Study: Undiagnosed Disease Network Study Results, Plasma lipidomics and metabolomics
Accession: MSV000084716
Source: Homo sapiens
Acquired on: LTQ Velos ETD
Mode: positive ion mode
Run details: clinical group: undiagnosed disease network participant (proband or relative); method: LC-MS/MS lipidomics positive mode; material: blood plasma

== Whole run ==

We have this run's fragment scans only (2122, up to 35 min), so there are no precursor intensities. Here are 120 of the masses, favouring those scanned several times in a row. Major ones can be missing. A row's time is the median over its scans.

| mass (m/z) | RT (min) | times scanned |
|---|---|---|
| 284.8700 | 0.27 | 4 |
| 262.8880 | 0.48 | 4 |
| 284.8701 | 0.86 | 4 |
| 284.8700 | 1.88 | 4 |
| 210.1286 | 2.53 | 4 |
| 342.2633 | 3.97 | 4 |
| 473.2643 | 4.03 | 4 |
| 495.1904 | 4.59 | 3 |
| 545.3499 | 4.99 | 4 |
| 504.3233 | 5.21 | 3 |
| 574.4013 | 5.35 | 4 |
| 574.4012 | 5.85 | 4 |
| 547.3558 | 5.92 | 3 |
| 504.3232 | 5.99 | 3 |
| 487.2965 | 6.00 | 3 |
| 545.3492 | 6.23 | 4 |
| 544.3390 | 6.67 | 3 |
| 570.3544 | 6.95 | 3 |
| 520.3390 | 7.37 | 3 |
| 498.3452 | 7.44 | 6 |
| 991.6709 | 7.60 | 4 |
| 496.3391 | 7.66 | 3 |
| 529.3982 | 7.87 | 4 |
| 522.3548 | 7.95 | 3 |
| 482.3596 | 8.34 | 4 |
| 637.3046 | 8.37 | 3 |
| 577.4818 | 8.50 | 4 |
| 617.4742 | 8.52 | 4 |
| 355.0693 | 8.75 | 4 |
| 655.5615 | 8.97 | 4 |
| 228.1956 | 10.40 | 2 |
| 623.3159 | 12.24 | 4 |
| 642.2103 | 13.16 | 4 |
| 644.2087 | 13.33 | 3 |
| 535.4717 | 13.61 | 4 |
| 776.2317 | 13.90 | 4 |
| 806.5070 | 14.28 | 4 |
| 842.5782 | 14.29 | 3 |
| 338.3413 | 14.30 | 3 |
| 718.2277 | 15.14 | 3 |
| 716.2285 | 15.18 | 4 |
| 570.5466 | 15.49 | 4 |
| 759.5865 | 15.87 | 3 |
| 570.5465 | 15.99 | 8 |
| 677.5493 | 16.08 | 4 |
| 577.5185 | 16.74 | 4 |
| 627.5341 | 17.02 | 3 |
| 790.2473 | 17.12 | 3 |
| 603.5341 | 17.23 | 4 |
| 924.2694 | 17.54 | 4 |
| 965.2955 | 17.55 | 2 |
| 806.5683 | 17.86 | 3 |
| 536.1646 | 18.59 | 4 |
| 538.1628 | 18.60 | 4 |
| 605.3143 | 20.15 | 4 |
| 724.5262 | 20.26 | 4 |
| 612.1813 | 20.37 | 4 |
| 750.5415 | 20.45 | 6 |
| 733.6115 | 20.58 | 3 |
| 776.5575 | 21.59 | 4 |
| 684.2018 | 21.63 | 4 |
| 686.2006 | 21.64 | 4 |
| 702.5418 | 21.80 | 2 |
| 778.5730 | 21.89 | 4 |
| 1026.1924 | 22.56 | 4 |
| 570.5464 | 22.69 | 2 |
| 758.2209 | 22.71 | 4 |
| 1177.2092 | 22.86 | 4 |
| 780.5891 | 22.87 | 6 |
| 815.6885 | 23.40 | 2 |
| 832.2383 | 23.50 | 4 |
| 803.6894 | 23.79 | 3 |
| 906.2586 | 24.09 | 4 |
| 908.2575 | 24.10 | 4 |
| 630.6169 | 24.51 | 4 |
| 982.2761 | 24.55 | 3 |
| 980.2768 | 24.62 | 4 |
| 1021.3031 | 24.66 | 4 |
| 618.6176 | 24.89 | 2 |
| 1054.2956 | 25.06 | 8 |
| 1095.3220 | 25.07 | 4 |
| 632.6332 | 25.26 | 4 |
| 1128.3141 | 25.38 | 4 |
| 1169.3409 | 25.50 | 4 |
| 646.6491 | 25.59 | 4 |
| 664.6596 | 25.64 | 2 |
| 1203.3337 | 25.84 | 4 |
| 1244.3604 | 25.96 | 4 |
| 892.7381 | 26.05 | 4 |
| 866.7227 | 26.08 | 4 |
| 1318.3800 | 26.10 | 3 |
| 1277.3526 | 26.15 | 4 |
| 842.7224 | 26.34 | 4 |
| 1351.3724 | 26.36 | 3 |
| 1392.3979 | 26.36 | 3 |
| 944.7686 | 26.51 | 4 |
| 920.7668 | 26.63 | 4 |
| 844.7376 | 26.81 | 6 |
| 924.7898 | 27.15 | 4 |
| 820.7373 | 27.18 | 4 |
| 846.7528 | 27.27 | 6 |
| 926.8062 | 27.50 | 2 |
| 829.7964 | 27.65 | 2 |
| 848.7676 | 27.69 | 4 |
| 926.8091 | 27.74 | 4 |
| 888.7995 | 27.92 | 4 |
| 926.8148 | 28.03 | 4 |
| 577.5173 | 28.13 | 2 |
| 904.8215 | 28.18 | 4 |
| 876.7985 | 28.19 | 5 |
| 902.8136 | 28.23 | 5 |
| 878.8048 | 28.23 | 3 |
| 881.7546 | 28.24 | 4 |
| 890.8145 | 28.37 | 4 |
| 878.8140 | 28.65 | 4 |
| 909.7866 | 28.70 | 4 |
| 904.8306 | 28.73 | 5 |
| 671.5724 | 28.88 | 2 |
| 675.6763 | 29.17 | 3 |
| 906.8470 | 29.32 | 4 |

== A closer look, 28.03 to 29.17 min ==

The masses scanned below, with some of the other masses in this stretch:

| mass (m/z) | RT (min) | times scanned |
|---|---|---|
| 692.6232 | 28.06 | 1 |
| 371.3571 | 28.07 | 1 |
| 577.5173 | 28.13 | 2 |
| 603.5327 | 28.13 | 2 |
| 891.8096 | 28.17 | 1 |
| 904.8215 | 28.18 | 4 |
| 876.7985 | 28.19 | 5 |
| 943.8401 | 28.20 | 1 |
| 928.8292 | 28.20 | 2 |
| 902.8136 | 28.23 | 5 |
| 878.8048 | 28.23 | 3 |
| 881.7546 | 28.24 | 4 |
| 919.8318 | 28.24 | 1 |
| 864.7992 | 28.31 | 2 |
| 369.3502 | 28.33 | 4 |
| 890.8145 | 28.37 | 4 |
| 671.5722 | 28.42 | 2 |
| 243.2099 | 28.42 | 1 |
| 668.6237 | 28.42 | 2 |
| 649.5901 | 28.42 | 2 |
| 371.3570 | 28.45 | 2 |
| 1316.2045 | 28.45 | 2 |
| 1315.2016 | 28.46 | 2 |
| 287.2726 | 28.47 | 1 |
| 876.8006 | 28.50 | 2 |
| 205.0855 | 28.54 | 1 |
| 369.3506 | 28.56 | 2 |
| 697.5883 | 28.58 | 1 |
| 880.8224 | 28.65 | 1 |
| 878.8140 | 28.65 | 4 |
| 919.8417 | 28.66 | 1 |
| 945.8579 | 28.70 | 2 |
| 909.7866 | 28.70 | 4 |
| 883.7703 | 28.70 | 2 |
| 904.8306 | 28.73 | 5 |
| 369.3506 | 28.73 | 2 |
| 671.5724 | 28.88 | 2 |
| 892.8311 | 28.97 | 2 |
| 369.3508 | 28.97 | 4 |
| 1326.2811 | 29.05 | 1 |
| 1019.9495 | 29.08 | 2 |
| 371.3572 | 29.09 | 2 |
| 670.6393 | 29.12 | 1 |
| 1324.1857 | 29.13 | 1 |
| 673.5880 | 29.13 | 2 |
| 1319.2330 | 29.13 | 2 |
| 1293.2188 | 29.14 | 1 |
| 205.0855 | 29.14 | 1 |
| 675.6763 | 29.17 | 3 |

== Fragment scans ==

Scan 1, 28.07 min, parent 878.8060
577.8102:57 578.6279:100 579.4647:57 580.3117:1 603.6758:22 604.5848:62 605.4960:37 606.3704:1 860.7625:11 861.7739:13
Best ion formula, uncertain: C55H106NO6+. What was isolated is the M+2 isotope of that ion.

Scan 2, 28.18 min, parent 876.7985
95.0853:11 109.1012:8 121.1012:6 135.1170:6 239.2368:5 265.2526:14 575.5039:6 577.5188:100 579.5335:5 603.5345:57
Level 3: TG 52:2 | C55H102O6 | [M+NH4]+.

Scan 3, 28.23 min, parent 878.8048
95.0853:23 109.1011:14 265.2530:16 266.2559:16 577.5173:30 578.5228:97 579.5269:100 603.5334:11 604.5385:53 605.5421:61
Best ion formula, uncertain: C55H106NO6+. What was isolated is the M+2 isotope of that ion.

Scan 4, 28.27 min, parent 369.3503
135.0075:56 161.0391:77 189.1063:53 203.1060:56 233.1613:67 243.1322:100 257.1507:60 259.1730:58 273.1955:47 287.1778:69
The ion is C27H45+. This scan alone may not settle the call. Some main peaks are unassigned, so the spectrum may be mixed.

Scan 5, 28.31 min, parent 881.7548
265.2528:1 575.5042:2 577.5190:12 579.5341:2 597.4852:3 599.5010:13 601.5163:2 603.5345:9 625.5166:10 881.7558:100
Appears at about the same time as scan 2, and the two masses fit one molecule, C55H102O6, as [M+NH4]+ there and [M+Na]+ here. So this ion is probably C55H102NaO6+.

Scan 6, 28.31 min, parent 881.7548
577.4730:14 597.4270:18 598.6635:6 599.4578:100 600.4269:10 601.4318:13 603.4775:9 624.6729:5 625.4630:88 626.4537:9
Elutes with scan 2, and together they fit one molecule, C55H102O6, as [M+NH4]+ there and [M+Na]+ here. The ion is then C55H102NaO6+.

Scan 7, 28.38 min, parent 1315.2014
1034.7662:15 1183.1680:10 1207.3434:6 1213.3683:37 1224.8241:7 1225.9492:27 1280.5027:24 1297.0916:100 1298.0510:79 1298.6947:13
The ion is C90H156NO4+. This ion alone may not settle the call. Some main peaks are unassigned, so the spectrum may be mixed.

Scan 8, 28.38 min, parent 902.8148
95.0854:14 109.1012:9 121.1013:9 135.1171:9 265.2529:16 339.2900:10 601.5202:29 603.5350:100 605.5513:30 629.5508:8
[M+NH4]+ of TG 54:3, C57H104O6 (rule-based lipid annotation).

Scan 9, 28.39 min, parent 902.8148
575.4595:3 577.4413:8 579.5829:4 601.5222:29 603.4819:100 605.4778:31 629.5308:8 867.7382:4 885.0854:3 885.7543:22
The ion is C57H108NO6+. This scan alone may not settle the call.

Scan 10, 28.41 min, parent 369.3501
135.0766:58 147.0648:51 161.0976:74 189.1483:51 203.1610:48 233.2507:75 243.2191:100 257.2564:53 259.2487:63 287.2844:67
Best ion formula, uncertain: C27H45+. This scan alone may not settle the call. Some main peaks are unassigned, so the spectrum may be mixed.

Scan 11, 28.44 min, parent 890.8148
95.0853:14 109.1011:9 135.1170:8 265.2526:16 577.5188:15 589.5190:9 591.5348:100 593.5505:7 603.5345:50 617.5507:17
Level 3: TG 53:2 | C56H104O6 | [M+NH4]+.

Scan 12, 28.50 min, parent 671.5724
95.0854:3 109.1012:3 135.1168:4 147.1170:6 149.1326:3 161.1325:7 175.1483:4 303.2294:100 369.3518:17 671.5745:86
[M+Na]+ of C45H76O2. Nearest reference: CE 18:2; the fit is partial.

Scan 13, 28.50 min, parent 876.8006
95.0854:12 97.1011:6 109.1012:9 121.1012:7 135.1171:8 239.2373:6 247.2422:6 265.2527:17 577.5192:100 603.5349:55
[M+NH4]+ of TG 52:2, C55H102O6 (rule-based lipid annotation).

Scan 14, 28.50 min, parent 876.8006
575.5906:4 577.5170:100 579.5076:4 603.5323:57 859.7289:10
Level 3: TG 52:2 | C55H102O6 | [M+NH4]+.

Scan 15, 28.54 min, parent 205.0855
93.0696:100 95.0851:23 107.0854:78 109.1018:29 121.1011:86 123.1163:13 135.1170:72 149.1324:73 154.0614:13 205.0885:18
The ion is C12H13O3+.

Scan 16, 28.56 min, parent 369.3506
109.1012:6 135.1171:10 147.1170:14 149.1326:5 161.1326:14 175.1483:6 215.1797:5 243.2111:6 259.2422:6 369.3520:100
The ion is C27H45+.

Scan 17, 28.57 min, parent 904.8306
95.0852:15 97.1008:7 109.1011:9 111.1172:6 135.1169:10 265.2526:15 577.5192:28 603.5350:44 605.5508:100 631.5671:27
Lipid: TG 54:2 (C57H106O6, [M+NH4]+).

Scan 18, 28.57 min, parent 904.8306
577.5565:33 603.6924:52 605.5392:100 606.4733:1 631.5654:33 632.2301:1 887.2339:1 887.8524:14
The ion is C57H110NO6+.

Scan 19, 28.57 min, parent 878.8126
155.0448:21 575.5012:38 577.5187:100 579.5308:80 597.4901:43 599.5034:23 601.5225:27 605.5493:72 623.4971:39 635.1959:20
triacylglycerol; TG 52:1; C55H104O6; [M+NH4]+.

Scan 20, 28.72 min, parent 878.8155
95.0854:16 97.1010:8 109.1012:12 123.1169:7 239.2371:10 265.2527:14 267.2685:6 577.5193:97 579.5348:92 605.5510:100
triacylglycerol; TG 52:1; C55H104O6; [M+NH4]+.

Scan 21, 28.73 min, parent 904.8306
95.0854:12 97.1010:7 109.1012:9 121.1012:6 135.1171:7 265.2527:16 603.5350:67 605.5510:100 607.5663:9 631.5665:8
Lipid: TG 54:2 (C57H106O6, [M+NH4]+).

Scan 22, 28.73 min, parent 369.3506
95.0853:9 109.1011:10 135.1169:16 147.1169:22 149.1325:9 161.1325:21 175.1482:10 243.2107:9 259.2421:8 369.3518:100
The ion is C27H45+. Likely class: Steroids and steroid derivatives.

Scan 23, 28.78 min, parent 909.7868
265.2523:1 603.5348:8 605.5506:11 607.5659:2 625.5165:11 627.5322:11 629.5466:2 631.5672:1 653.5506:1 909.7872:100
This mass peaks at the same time as that of scan 17, and the two masses fit one molecule, C57H106O6, as [M+NH4]+ there and [M+Na]+ here. That would make the ion C57H106NaO6+.

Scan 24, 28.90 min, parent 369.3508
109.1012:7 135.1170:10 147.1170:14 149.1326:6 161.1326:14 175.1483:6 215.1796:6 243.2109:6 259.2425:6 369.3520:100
The ion is C27H45+.

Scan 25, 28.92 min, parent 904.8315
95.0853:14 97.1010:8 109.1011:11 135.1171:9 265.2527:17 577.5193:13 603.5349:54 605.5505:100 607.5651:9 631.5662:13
[M+NH4]+ of TG 54:2, C57H106O6 (rule-based lipid annotation).

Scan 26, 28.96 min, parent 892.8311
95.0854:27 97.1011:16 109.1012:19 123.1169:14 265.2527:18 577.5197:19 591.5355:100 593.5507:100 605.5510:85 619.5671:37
[M+NH4]+ of TG 53:1, C56H106O6 (rule-based lipid annotation).

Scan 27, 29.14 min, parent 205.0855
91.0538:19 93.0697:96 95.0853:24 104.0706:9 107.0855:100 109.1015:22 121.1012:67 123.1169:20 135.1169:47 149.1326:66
The ion is C12H13O3+.

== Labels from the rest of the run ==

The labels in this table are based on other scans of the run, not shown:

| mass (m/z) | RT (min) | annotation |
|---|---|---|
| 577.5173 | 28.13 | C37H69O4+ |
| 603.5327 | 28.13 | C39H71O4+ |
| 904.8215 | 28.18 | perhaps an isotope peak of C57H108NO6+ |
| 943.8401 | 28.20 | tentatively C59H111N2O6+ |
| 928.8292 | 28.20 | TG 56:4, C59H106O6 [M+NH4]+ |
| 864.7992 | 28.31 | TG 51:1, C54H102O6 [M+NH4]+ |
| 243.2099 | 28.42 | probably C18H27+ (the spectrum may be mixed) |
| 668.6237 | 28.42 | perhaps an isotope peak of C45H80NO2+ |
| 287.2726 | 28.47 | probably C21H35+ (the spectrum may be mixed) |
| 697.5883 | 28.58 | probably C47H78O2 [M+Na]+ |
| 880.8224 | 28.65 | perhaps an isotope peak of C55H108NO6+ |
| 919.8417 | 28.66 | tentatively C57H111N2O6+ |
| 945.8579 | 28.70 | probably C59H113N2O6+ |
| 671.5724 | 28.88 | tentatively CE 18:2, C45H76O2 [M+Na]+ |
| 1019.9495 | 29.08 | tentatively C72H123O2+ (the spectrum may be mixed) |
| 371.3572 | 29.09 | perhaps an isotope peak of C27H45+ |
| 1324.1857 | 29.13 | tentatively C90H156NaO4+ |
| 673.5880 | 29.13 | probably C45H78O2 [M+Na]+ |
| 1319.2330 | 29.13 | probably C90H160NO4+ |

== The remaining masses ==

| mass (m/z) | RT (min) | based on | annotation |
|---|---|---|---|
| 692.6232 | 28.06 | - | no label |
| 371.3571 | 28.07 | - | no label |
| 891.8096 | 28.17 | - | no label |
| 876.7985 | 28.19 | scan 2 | TG 52:2, C55H102O6 [M+NH4]+ |
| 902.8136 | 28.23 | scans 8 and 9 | TG 54:3, C57H104O6 [M+NH4]+ |
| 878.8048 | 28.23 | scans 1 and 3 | perhaps an isotope peak of C55H106NO6+ |
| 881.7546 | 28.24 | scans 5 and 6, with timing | probably [M+Na]+ of the molecule that gives 876.7985 (TG 52:2) |
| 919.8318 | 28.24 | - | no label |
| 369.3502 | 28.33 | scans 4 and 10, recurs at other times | probably C27H45+ (the spectrum may be mixed) (perhaps background, or a peak's tail) |
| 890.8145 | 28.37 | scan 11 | TG 53:2, C56H104O6 [M+NH4]+ |
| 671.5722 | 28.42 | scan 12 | tentatively CE 18:2 or an isomer, C45H76O2 [M+Na]+ |
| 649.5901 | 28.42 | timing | probably [M+H]+ of the molecule that gives 671.5722 (tentatively CE 18:2 or an isomer) |
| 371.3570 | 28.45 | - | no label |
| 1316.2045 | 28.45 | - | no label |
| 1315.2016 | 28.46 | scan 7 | probably C90H156NO4+ (the spectrum may be mixed) |
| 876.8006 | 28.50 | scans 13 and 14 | TG 52:2, C55H102O6 [M+NH4]+ |
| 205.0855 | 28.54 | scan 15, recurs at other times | C12H13O3+ (perhaps background, or a peak's tail) |
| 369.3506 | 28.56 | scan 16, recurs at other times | C27H45+ (perhaps background, or a peak's tail) |
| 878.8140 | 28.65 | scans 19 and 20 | TG 52:1, C55H104O6 [M+NH4]+ |
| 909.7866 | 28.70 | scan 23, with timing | probably [M+Na]+ of the molecule that gives 904.8306 (TG 54:2) |
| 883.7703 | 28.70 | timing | probably [M+Na]+ of the molecule that gives 878.8140 (TG 52:1) |
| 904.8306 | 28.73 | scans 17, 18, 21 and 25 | TG 54:2, C57H106O6 [M+NH4]+ |
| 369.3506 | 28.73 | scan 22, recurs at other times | C27H45+ (perhaps background, or a peak's tail) |
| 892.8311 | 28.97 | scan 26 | TG 53:1, C56H106O6 [M+NH4]+ |
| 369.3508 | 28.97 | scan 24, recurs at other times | C27H45+ (perhaps background, or a peak's tail) |
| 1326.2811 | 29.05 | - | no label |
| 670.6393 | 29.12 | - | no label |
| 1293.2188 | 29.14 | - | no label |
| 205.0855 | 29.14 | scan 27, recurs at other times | C12H13O3+ (perhaps background, or a peak's tail) |
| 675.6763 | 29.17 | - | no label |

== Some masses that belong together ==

- At 28.19 min, 2 masses probably come from one molecule, TG 52:2 (C55H102O6): 876.7985 [M+NH4]+ and 881.7546 [M+Na]+.
- At 28.42 min, 2 masses probably come from one molecule, tentatively CE 18:2 or an isomer (C45H76O2): 671.5722 [M+Na]+ and 649.5901 [M+H]+.
- At 28.65 min, 2 masses probably come from one molecule, TG 52:1 (C55H104O6): 878.8140 [M+NH4]+ and 883.7703 [M+Na]+.
- At 28.73 min, 2 masses probably come from one molecule, TG 54:2 (C57H106O6): 904.8306 [M+NH4]+ and 909.7866 [M+Na]+.